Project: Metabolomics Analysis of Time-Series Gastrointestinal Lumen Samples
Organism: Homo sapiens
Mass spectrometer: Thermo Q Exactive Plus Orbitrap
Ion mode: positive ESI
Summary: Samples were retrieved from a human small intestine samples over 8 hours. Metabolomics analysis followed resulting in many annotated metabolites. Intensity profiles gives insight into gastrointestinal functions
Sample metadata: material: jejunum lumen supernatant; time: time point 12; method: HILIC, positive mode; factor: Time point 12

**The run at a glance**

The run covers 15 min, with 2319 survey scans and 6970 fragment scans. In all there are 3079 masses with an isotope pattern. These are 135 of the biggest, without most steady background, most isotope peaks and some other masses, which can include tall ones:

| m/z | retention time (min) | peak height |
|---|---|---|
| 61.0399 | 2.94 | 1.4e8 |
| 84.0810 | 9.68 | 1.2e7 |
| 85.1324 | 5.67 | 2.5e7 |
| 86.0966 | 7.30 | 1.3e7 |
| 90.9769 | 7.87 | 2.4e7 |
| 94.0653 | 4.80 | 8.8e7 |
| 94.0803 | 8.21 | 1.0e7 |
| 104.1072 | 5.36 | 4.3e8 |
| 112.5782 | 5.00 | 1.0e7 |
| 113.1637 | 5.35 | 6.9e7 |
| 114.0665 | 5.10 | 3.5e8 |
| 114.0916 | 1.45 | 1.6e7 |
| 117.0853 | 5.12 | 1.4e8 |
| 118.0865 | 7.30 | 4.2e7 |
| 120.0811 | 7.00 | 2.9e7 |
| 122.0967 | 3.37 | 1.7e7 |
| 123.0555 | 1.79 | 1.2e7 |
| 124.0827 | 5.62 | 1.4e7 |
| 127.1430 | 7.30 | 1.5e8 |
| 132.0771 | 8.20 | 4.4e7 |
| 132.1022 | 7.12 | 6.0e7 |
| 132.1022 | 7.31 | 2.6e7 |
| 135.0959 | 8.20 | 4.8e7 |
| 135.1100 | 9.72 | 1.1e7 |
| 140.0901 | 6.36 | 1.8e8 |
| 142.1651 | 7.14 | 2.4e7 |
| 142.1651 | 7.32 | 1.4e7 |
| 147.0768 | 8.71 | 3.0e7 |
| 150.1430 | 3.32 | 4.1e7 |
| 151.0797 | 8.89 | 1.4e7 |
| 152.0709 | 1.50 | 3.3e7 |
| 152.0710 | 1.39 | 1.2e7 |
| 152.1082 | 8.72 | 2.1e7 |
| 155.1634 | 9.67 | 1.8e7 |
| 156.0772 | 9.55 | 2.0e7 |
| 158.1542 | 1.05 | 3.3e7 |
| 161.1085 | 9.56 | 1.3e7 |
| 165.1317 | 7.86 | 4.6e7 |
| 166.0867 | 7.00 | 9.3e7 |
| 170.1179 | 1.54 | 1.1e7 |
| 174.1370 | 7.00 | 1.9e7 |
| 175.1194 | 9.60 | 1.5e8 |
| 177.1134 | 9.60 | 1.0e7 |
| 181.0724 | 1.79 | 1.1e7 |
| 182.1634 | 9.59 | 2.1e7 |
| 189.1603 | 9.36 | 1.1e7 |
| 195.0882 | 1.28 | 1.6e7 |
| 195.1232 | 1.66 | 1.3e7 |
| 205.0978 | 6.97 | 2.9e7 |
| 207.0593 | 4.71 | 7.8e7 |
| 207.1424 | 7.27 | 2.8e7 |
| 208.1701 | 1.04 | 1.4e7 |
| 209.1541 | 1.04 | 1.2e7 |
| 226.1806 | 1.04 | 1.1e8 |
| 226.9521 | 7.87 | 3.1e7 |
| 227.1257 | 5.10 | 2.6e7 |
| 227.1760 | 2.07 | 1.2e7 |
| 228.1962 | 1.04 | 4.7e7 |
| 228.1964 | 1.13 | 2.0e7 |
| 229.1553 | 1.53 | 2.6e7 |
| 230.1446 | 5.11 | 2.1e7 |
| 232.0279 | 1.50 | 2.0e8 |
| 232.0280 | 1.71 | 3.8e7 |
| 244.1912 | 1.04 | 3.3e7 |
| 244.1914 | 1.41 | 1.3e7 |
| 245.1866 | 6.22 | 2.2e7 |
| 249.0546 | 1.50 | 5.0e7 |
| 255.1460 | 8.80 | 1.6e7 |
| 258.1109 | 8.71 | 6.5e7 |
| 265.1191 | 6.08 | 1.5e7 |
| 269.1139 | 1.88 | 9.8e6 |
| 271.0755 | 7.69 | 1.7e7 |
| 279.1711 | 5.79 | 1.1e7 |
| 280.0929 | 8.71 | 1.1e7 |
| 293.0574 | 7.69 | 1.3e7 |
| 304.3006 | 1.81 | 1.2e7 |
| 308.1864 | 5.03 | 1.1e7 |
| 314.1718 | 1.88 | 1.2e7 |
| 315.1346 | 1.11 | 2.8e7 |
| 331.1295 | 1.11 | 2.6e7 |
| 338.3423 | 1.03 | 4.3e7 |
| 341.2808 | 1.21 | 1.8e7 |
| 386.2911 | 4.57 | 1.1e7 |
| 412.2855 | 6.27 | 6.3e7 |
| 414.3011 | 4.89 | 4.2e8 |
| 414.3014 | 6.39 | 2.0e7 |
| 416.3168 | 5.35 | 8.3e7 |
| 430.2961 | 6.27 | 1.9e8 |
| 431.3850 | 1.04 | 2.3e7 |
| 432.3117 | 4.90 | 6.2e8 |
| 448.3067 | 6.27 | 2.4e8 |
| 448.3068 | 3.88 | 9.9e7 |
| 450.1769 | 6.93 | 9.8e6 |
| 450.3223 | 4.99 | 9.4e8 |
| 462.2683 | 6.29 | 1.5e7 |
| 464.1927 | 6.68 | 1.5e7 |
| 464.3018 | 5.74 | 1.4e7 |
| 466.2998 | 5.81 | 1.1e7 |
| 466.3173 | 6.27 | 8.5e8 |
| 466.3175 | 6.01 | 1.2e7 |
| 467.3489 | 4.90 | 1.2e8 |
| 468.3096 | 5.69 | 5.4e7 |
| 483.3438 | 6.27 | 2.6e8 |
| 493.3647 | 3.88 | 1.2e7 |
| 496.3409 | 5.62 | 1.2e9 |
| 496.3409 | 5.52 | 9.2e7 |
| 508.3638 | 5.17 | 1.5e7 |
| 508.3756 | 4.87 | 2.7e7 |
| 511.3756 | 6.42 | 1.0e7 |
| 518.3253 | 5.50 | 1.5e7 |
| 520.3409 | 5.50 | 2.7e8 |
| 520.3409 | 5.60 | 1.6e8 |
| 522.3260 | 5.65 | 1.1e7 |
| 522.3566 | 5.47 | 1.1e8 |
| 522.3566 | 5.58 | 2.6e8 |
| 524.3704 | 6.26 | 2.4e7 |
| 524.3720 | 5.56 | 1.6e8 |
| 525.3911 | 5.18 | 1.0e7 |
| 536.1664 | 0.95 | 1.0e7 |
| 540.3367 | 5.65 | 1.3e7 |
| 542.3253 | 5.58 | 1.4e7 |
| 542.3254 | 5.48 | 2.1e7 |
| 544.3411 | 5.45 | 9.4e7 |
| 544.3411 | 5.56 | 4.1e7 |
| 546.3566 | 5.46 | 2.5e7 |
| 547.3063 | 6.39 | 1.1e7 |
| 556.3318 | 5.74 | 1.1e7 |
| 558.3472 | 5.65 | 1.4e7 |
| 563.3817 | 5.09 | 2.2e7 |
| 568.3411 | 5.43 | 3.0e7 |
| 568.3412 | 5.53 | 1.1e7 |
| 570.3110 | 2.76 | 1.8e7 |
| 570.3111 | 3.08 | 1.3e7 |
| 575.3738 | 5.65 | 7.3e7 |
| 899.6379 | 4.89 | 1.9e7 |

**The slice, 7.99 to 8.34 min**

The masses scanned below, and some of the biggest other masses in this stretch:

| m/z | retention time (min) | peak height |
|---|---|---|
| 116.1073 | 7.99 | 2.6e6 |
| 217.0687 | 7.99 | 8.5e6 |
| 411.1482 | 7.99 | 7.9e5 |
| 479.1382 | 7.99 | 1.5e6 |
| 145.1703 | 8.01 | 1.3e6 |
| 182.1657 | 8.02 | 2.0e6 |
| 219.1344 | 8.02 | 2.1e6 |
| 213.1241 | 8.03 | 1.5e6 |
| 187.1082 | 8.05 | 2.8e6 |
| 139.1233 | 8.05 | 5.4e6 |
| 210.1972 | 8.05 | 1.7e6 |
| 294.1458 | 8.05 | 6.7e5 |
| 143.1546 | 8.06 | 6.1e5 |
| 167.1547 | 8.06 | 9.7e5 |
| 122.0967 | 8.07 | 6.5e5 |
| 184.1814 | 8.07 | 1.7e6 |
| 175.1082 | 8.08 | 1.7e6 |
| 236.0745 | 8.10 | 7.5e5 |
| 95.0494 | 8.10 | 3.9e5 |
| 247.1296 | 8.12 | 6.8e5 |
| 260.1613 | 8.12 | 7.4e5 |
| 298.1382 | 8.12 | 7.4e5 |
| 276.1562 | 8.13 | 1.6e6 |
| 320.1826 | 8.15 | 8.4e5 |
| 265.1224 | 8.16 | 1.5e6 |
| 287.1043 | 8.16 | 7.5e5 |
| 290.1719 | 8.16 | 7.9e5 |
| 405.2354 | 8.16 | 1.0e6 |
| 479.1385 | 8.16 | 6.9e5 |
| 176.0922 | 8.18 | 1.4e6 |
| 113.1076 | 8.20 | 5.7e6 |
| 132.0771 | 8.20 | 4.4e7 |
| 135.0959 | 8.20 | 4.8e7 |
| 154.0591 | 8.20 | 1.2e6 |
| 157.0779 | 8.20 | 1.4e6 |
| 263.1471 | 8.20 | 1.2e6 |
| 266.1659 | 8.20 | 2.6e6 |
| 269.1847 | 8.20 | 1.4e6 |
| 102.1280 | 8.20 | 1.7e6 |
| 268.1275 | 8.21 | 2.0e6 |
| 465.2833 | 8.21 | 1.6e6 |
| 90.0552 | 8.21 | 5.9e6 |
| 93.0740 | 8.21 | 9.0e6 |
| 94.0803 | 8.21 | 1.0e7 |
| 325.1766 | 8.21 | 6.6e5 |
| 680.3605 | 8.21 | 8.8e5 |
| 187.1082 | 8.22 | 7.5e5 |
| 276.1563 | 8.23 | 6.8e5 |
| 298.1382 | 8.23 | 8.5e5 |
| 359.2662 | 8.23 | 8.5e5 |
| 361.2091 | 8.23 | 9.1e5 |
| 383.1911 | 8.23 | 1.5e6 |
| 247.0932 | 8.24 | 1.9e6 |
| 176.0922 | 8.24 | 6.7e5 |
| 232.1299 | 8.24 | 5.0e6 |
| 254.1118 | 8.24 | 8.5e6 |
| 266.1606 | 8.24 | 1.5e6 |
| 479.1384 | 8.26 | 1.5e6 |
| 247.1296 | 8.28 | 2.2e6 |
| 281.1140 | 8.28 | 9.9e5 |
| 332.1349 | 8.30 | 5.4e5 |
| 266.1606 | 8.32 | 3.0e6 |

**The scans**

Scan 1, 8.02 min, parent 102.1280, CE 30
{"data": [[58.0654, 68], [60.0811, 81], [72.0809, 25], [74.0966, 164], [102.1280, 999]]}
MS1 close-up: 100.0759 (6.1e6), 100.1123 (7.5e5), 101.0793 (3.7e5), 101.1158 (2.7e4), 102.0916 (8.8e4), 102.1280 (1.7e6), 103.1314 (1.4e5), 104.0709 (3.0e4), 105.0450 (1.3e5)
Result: Ion C6H16N+, likely [M+H]+ of C6H15N; structure open. (p = 0.98).
Peak formulas, by exact mass:
102.1280 precursor
74.0966 C4H12N+ (loss of C2H4)
72.0809 C4H10N+ (loss of C2H6)
60.0811 C3H10N+ (loss of C3H6)
58.0654 C3H8N+ (loss of C3H8)
Structure candidates for C6H15N [M+H]+, most likely first:
39% Dipropylamine, CCCNCCC
7% Triethylamine, CCN(CC)CC
54% not listed

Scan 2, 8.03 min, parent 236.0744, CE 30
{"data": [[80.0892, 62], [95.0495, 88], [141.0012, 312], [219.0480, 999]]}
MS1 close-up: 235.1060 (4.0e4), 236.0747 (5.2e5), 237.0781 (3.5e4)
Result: C12H10O2S, seen as [M+NH4]+; assigned to Diphenylsulfone, O=S(=O)(c1ccccc1)c1ccccc1. (p = 0.95).
Peak formulas, by exact mass:
219.0480 C12H11O2S+ (loss of NH3)
141.0012 C6H5O2S+ (loss of C6H9N)
95.0495 C6H7O+
Structure candidates for C12H10O2S [M+NH4]+, most likely first:
95% Diphenylsulfone, O=S(=O)(c1ccccc1)c1ccccc1
5% not listed

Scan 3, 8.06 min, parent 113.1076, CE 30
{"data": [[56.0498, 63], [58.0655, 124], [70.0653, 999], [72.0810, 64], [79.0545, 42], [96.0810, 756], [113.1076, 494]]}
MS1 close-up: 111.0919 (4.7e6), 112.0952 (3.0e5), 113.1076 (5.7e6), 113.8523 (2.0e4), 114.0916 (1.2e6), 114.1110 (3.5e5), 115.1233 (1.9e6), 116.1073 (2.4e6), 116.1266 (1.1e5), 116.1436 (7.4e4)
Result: Composition C6H13N2+; not identified further. (p = 1.00).
Peak formulas, by exact mass:
113.1076 precursor
96.0810 C6H10N+ (loss of NH3)
72.0810 C4H10N+ (loss of C2H3N)
70.0653 C4H8N+ (loss of C2H5N)
58.0655 C3H8N+ (loss of C3H5N)
56.0498 C3H6N+ (loss of C3H7N)

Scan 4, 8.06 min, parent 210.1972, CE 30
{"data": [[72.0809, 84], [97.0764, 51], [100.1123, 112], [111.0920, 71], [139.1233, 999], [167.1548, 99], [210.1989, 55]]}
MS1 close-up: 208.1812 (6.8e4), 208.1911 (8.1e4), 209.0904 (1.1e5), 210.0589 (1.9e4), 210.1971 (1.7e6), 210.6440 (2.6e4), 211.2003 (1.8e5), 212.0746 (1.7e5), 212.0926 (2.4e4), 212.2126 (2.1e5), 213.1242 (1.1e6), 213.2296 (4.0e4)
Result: Composition C12H24N3+; not identified further. (p = 0.98).
Peak formulas, by exact mass:
210.1989 precursor
167.1548 C10H19N2+ (loss of C2H5N)
139.1233 C8H15N2+ (loss of C4H9N)
111.0920 C6H11N2+ (loss of C6H13N)
100.1123 C6H14N+
97.0764 C5H9N2+
72.0809 C4H10N+

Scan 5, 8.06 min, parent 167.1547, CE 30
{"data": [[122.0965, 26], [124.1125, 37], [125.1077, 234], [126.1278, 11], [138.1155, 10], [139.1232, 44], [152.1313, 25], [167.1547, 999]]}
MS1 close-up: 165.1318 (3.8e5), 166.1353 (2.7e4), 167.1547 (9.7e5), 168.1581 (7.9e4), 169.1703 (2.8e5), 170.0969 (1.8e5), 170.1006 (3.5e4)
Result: Composition C10H19N2+; not identified further. (p = 1.00).
Peak formulas, by exact mass:
167.1547 precursor
139.1232 C8H15N2+ (loss of C2H4)
126.1278 C8H16N+ (loss of C2H3N)
125.1077 C7H13N2+ (loss of C3H6)
124.1125 C8H14N+ (loss of C2H5N)
122.0965 C8H12N+ (loss of C2H7N)

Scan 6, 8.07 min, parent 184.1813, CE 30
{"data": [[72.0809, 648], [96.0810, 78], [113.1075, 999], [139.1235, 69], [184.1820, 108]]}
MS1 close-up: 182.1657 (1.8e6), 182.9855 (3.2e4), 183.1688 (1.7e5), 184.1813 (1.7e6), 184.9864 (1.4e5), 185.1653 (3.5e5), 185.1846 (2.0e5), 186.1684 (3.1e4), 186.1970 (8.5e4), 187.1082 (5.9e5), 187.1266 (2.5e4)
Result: Composition C10H22N3+; not identified further. (p = 1.00).
Peak formulas, by exact mass:
184.1820 precursor
139.1235 C8H15N2+ (loss of C2H7N)
113.1075 C6H13N2+ (loss of C4H9N)
96.0810 C6H10N+ (loss of C4H12N2)
72.0809 C4H10N+

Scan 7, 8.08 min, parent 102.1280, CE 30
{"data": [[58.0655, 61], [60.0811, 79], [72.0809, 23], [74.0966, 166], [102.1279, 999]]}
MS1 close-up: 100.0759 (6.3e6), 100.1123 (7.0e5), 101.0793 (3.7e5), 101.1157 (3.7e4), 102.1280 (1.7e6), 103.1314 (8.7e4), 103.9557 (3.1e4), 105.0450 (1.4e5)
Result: Composition C6H16N+; not identified further. (p = 1.00). Class: Organonitrogen compounds.
Peak formulas, by exact mass:
102.1279 precursor
74.0966 C4H12N+ (loss of C2H4)
72.0809 C4H10N+ (loss of C2H6)
60.0811 C3H10N+ (loss of C3H6)
58.0655 C3H8N+ (loss of C3H8)

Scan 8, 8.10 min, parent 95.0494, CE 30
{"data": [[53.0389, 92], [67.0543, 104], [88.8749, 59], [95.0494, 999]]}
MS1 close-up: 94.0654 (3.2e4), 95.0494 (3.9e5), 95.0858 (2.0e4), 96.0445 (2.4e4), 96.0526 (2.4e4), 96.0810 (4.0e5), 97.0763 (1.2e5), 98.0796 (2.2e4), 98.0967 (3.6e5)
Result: Composition C6H7O+; not identified further. (p = 0.97).
Peak formulas, by exact mass:
95.0494 precursor
67.0543 C5H7+ (loss of CO)
53.0389 C4H5+ (loss of C2H2O)
Structure candidates, most likely first:
24% 2-ethynylbut-3-enal, C#CC(C=C)C=O as [M+H]+
4% 5-Methylfurfuryl alcohol, Cc1ccc(CO)o1 as [M+H-H2O]+
3% 3-methylpenta-1,2,4-trien-1-one, C=CC(C)=C=C=O as [M+H]+
69% not listed

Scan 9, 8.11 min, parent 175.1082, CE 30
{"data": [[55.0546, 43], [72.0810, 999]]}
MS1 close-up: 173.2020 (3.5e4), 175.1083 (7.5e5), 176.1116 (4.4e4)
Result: Ion C7H15N2O3+, likely [M+H]+ of C7H14N2O3; structure open. (p = 0.99).
Peak formulas, by exact mass:
72.0810 C4H10N+
55.0546 C4H7+
Structure candidates for C7H14N2O3 [M+H]+, most likely first:
12% val-gly, CC(C)C(N)C(=O)NCC(=O)O
7% Gly-Val, CC(C)C(NC(=O)CN)C(=O)O
81% not listed

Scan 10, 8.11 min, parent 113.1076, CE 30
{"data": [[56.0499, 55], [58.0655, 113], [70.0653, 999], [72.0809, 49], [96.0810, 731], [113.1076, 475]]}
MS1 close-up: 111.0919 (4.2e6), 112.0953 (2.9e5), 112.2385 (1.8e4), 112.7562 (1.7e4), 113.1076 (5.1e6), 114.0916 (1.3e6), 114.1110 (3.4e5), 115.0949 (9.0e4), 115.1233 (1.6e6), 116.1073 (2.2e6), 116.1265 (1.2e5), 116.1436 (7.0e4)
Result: Composition C6H13N2+; not identified further. (p = 1.00).
Peak formulas, by exact mass:
113.1076 precursor
96.0810 C6H10N+ (loss of NH3)
72.0809 C4H10N+ (loss of C2H3N)
70.0653 C4H8N+ (loss of C2H5N)
58.0655 C3H8N+ (loss of C3H5N)
56.0499 C3H6N+ (loss of C3H7N)

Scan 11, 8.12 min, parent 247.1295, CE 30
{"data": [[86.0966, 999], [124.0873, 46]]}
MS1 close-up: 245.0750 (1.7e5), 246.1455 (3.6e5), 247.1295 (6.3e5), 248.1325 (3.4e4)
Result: Ion C10H19N2O5+, likely [M+H]+ of C10H18N2O5; structure open. (p = 0.99). Class: Carboxylic acids and derivatives.
Peak formulas, by exact mass:
86.0966 C5H12N+
Structure candidates for C10H18N2O5 [M+H]+, most likely first:
46% Ile-Asp, CCC(C)C(N)C(=O)NC(CC(=O)O)C(=O)O
6% Leu-Asp, CC(C)CC(N)C(=O)NC(CC(=O)O)C(=O)O
48% not listed

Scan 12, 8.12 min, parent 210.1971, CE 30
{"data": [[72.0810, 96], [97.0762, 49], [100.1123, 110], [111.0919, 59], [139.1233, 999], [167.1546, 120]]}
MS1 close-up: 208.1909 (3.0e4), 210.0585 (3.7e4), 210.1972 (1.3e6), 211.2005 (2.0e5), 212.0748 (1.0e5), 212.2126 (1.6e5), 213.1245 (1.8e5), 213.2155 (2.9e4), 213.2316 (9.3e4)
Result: Composition C12H24N3+; not identified further. (p = 0.98).
Peak formulas, by exact mass:
167.1546 C10H19N2+ (loss of C2H5N)
139.1233 C8H15N2+ (loss of C4H9N)
111.0919 C6H11N2+ (loss of C6H13N)
100.1123 C6H14N+
97.0762 C5H9N2+
72.0810 C4H10N+

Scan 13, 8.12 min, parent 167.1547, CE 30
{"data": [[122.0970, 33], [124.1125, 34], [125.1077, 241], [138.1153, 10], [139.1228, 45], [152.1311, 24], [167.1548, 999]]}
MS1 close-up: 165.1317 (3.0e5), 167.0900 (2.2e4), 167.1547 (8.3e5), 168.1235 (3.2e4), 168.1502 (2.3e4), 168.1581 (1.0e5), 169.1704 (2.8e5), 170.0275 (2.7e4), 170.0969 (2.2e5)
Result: Composition C10H19N2+; not identified further. (p = 1.00).
Peak formulas, by exact mass:
167.1548 precursor
139.1228 C8H15N2+ (loss of C2H4)
125.1077 C7H13N2+ (loss of C3H6)
124.1125 C8H14N+ (loss of C2H5N)
122.0970 C8H12N+ (loss of C2H7N)

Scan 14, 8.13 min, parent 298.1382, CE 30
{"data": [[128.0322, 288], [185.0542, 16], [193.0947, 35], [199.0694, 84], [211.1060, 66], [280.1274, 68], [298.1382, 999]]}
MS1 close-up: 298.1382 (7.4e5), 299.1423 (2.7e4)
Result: Tentatively Val-Ala-Ser, CC(NC(=O)C(N)C(C)C)C(=O)NC(CO)C(=O)O or a related isomer (C11H21N3O5, [M+Na]+). (p = 0.52).
Peak formulas, by exact mass:
298.1382 precursor
280.1274 C11H19N3NaO4+ (loss of H2O)
211.1060 C8H16N2NaO3+ (loss of C3H5NO2)
199.0694 C6H12N2NaO4+ (loss of C5H9NO)
193.0947 C8H14N2NaO2+
185.0542 C5H10N2NaO4+
128.0322 C3H7NNaO3+

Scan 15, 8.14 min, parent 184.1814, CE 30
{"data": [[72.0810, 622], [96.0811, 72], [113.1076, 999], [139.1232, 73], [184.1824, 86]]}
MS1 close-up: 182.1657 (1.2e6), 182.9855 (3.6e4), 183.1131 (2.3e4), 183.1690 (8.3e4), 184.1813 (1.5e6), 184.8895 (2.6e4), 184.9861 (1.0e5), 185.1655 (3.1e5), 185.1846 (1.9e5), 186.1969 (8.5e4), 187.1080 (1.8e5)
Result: Composition C10H22N3+; not identified further. (p = 1.00).
Peak formulas, by exact mass:
184.1824 precursor
139.1232 C8H15N2+ (loss of C2H7N)
113.1076 C6H13N2+ (loss of C4H9N)
96.0811 C6H10N+ (loss of C4H12N2)
72.0810 C4H10N+

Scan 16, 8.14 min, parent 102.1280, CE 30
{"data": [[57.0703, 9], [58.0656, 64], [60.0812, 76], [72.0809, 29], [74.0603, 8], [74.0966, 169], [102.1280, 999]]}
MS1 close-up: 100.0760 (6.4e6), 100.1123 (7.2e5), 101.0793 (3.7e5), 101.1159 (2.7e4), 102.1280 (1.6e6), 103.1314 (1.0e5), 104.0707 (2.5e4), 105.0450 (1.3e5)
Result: Composition C6H16N+; not identified further. (p = 1.00).
Peak formulas, by exact mass:
102.1280 precursor
74.0966 C4H12N+ (loss of C2H4)
72.0809 C4H10N+ (loss of C2H6)
60.0812 C3H10N+ (loss of C3H6)
58.0656 C3H8N+ (loss of C3H8)
57.0703 C4H9+ (loss of C2H7N)

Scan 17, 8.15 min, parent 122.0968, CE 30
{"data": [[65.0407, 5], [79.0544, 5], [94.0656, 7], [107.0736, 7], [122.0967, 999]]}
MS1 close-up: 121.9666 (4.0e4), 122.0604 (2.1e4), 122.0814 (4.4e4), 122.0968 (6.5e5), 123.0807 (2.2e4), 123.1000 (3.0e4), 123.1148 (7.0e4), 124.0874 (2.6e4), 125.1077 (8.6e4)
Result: Ion C8H12N+, likely [M+H]+ of C8H11N; structure open. (p = 0.95).
Peak formulas, by exact mass:
122.0967 precursor
107.0736 C7H9N+•
94.0656 C6H8N+ (loss of C2H4)
79.0544 C6H7+ (loss of C2H5N)
Structure candidates for C8H11N [M+H]+, most likely first:
20% 5-Ethyl-2-methylpyridine, CCc1ccc(C)nc1
20% 2,4,6-Trimethylpyridine, Cc1cc(C)nc(C)c1
10% 2-Ethyl-5-methylpyridine, CCc1ccc(C)cn1
50% not listed

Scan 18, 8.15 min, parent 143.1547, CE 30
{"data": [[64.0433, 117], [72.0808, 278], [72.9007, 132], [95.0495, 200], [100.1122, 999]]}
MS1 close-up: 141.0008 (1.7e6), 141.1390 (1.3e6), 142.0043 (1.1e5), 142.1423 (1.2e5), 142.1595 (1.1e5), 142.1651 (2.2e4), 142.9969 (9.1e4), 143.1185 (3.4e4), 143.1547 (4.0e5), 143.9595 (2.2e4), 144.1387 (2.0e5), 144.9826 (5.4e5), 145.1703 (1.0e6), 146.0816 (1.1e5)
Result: Composition C8H19N2+; not identified further. (p = 0.99).
Peak formulas, by exact mass:
100.1122 C6H14N+ (loss of C2H5N)
72.0808 C4H10N+ (loss of C4H9N)

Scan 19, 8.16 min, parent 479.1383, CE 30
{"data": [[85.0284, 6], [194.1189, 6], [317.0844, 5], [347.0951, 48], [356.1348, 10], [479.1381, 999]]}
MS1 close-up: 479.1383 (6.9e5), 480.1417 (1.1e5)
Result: Composition C17H28NaO14+; not identified further. (p = 0.92).
Peak formulas, by exact mass:
479.1381 precursor
347.0951 C12H20NaO10+
317.0844 C11H18NaO9+
85.0284 C4H5O2+

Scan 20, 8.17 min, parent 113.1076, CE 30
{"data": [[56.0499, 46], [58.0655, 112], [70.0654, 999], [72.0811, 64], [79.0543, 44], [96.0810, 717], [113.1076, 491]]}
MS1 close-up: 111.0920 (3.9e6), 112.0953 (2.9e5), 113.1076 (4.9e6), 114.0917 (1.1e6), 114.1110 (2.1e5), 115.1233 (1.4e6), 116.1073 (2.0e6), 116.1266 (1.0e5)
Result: Composition C6H13N2+; not identified further. (p = 1.00).
Peak formulas, by exact mass:
113.1076 precursor
96.0810 C6H10N+ (loss of NH3)
72.0811 C4H10N+ (loss of C2H3N)
70.0654 C4H8N+ (loss of C2H5N)
58.0655 C3H8N+ (loss of C3H5N)
56.0499 C3H6N+ (loss of C3H7N)

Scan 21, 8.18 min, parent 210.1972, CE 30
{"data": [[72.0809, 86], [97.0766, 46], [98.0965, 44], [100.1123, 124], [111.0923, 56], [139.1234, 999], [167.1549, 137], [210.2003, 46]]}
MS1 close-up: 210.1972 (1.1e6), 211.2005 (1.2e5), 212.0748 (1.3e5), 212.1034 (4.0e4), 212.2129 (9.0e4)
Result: Composition C12H24N3+; not identified further. (p = 0.98).
Peak formulas, by exact mass:
167.1549 C10H19N2+ (loss of C2H5N)
139.1234 C8H15N2+ (loss of C4H9N)
111.0923 C6H11N2+ (loss of C6H13N)
100.1123 C6H14N+
98.0965 C6H12N+
97.0766 C5H9N2+
72.0809 C4H10N+

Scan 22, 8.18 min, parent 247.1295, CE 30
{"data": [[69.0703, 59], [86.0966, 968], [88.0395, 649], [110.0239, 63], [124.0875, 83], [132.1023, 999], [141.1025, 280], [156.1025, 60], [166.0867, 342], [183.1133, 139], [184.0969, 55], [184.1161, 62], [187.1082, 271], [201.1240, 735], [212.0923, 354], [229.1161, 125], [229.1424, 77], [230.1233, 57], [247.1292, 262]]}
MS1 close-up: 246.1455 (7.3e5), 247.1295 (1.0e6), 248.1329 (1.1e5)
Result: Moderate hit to aspartylleucine, CC(C)CC(NC(=O)C(N)CC(=O)O)C(=O)O; C10H18N2O5 as [M+H]+. The formula is firmer than the structure.
Peak formulas, by exact mass:
247.1292 precursor
212.0923 C10H14NO4+ (loss of H2O + NH3)
201.1240 C9H17N2O3+ (loss of CH2O2)
187.1082 C8H15N2O3+ (loss of C2H4O2)
184.0969 C9H14NO3+ (loss of CH5NO2)
183.1133 C9H15N2O2+ (loss of CH2O2 + H2O)
166.0867 C9H12NO2+
156.1025 C8H14NO2+ (loss of C2H5NO3)
141.1025 C7H13N2O+
132.1023 C6H14NO2+
110.0239 C5H4NO2+
88.0395 C3H6NO2+
86.0966 C5H12N+
69.0703 C5H9+

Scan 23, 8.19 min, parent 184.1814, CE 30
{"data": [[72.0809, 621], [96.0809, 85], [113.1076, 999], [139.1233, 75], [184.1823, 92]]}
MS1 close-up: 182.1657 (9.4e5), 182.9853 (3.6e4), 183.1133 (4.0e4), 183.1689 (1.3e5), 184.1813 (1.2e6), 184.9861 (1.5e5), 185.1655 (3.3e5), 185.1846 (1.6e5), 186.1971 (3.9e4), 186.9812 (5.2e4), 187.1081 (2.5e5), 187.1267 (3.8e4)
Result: Composition C10H22N3+; not identified further. (p = 1.00).
Peak formulas, by exact mass:
184.1823 precursor
139.1233 C8H15N2+ (loss of C2H7N)
113.1076 C6H13N2+ (loss of C4H9N)
96.0809 C6H10N+ (loss of C4H12N2)
72.0809 C4H10N+

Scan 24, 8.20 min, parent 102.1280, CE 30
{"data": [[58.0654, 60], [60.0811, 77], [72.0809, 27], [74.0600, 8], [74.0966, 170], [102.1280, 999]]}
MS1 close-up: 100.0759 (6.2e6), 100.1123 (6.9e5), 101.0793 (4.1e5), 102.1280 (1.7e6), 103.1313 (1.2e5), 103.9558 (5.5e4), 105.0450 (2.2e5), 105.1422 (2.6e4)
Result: Composition C6H16N+; not identified further. (p = 1.00). Class: Organonitrogen compounds.
Peak formulas, by exact mass:
102.1280 precursor
74.0966 C4H12N+ (loss of C2H4)
72.0809 C4H10N+ (loss of C2H6)
60.0811 C3H10N+ (loss of C3H6)
58.0654 C3H8N+ (loss of C3H8)

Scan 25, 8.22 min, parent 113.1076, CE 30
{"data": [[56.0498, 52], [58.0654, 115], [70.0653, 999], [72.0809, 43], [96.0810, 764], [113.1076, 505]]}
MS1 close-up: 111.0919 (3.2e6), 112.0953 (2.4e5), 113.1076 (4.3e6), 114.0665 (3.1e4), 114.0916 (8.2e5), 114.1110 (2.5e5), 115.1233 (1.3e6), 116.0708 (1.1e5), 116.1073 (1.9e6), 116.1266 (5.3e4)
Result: Composition C6H13N2+; not identified further. (p = 1.00).
Peak formulas, by exact mass:
113.1076 precursor
96.0810 C6H10N+ (loss of NH3)
72.0809 C4H10N+ (loss of C2H3N)
70.0653 C4H8N+ (loss of C2H5N)
58.0654 C3H8N+ (loss of C3H5N)
56.0498 C3H6N+ (loss of C3H7N)

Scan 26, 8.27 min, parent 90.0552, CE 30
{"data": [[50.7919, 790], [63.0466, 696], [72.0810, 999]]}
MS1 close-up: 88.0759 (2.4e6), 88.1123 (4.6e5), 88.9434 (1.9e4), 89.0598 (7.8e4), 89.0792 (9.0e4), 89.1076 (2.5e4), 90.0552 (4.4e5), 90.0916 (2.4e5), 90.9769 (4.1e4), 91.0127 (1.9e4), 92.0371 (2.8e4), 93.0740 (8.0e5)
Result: Composition C3H8NO2+; not identified further. A better scan would help confirm this. Some main peaks are unassigned, so the spectrum may be mixed.

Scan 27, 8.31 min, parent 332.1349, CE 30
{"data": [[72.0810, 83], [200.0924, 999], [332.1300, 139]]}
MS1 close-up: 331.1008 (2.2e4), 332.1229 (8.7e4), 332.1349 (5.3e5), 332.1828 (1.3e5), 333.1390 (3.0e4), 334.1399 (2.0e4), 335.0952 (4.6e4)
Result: Candidate ion formulas, none certain: C14H22NO8+ 0.82. Neutral losses: C5H8O4 to 200.0924. By mass alone: 72.0810 C4H10N+.

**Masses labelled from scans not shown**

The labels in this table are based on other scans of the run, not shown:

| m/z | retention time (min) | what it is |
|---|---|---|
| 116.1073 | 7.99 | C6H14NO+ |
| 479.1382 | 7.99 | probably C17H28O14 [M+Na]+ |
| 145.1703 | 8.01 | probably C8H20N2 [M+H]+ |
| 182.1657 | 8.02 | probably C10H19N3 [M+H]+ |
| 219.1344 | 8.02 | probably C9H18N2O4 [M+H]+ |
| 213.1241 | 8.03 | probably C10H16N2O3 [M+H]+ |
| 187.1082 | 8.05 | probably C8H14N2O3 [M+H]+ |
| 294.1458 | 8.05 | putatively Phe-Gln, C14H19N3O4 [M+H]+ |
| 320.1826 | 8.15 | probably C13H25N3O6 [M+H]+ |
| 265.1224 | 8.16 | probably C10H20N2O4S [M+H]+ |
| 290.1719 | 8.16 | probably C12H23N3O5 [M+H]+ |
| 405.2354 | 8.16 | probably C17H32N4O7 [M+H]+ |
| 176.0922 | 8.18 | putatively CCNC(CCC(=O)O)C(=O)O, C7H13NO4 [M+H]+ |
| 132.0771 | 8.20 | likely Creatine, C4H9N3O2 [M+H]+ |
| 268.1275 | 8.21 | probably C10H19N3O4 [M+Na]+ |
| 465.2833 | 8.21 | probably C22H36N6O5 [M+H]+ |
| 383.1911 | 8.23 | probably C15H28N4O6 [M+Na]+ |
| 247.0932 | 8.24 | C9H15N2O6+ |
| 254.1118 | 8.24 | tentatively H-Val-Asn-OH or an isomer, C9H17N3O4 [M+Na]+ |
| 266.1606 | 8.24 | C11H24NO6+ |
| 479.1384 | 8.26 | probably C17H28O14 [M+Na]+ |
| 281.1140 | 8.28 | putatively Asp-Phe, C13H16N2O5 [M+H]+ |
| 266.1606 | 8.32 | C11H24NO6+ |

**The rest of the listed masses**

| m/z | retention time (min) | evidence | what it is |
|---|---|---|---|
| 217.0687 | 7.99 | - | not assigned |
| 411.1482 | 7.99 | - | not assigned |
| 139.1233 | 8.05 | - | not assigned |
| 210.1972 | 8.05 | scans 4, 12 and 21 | C12H24N3+ |
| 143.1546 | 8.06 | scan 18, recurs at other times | C8H19N2+ (perhaps background, or a peak's tail) |
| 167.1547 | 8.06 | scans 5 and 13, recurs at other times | C10H19N2+ (perhaps background, or a peak's tail) |
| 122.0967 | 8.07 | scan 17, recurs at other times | probably C8H11N [M+H]+ (perhaps background, or a peak's tail) |
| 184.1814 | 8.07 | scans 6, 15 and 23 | C10H22N3+ |
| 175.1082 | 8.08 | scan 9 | probably C7H14N2O3 [M+H]+ |
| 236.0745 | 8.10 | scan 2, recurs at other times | Diphenylsulfone, C12H10O2S [M+NH4]+, usually a lab contaminant (perhaps background, or a peak's tail) |
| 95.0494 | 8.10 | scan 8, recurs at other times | C6H7O+ (perhaps background, or a peak's tail) |
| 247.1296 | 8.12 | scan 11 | probably C10H18N2O5 [M+H]+ |
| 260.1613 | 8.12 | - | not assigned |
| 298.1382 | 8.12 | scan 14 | tentatively Val-Ala-Ser or an isomer, C11H21N3O5 [M+Na]+ |
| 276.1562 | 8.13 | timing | probably [M+H]+ of the molecule that gives 298.1382 (tentatively Val-Ala-Ser or an isomer) |
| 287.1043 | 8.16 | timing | probably [M+Na]+ of the molecule that gives 265.1224 (C10H20N2O4S) |
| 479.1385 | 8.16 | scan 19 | C17H28NaO14+ |
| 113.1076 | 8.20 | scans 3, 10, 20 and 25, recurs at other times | C6H13N2+ (perhaps background, or a peak's tail) |
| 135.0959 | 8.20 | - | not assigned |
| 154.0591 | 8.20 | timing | probably [M+Na]+ of the molecule that gives 132.0771 (likely Creatine) |
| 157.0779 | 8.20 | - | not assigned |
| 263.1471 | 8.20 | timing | probably [2M+H]+ of the molecule that gives 132.0771 (likely Creatine) |
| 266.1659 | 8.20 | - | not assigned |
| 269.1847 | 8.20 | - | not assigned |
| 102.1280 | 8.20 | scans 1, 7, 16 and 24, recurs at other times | probably C6H15N [M+H]+ (perhaps background, or a peak's tail) |
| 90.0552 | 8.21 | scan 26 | probably C3H8NO2+ (the spectrum may be mixed) |
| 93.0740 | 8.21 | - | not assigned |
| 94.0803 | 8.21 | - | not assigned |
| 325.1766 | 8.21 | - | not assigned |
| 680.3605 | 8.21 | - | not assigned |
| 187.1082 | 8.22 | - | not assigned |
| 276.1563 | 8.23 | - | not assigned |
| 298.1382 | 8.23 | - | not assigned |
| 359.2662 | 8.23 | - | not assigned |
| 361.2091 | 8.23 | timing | probably [M+H]+ of the molecule that gives 383.1911 (C15H28N4O6) |
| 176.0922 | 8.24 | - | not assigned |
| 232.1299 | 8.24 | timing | probably [M+H]+ of the molecule that gives 254.1118 (tentatively H-Val-Asn-OH or an isomer) |
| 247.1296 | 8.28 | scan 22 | tentatively aspartylleucine or an isomer, C10H18N2O5 [M+H]+ |
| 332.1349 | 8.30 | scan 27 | not assigned |

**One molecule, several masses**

- At 8.12 min, 2 masses probably come from one molecule, tentatively Val-Ala-Ser or an isomer (C11H21N3O5): 298.1382 [M+Na]+ and 276.1562 [M+H]+.
- At 8.16 min, 2 masses probably come from one molecule, C10H20N2O4S: 265.1224 [M+H]+ and 287.1043 [M+Na]+.
- At 8.20 min, 3 masses probably come from one molecule, likely Creatine (C4H9N3O2): 132.0771 [M+H]+, 154.0591 [M+Na]+ and 263.1471 [2M+H]+.
- At 8.23 min, 2 masses probably come from one molecule, C15H28N4O6: 383.1911 [M+Na]+ and 361.2091 [M+H]+.
- At 8.24 min, 2 masses probably come from one molecule, tentatively H-Val-Asn-OH or an isomer (C9H17N3O4): 254.1118 [M+Na]+ and 232.1299 [M+H]+.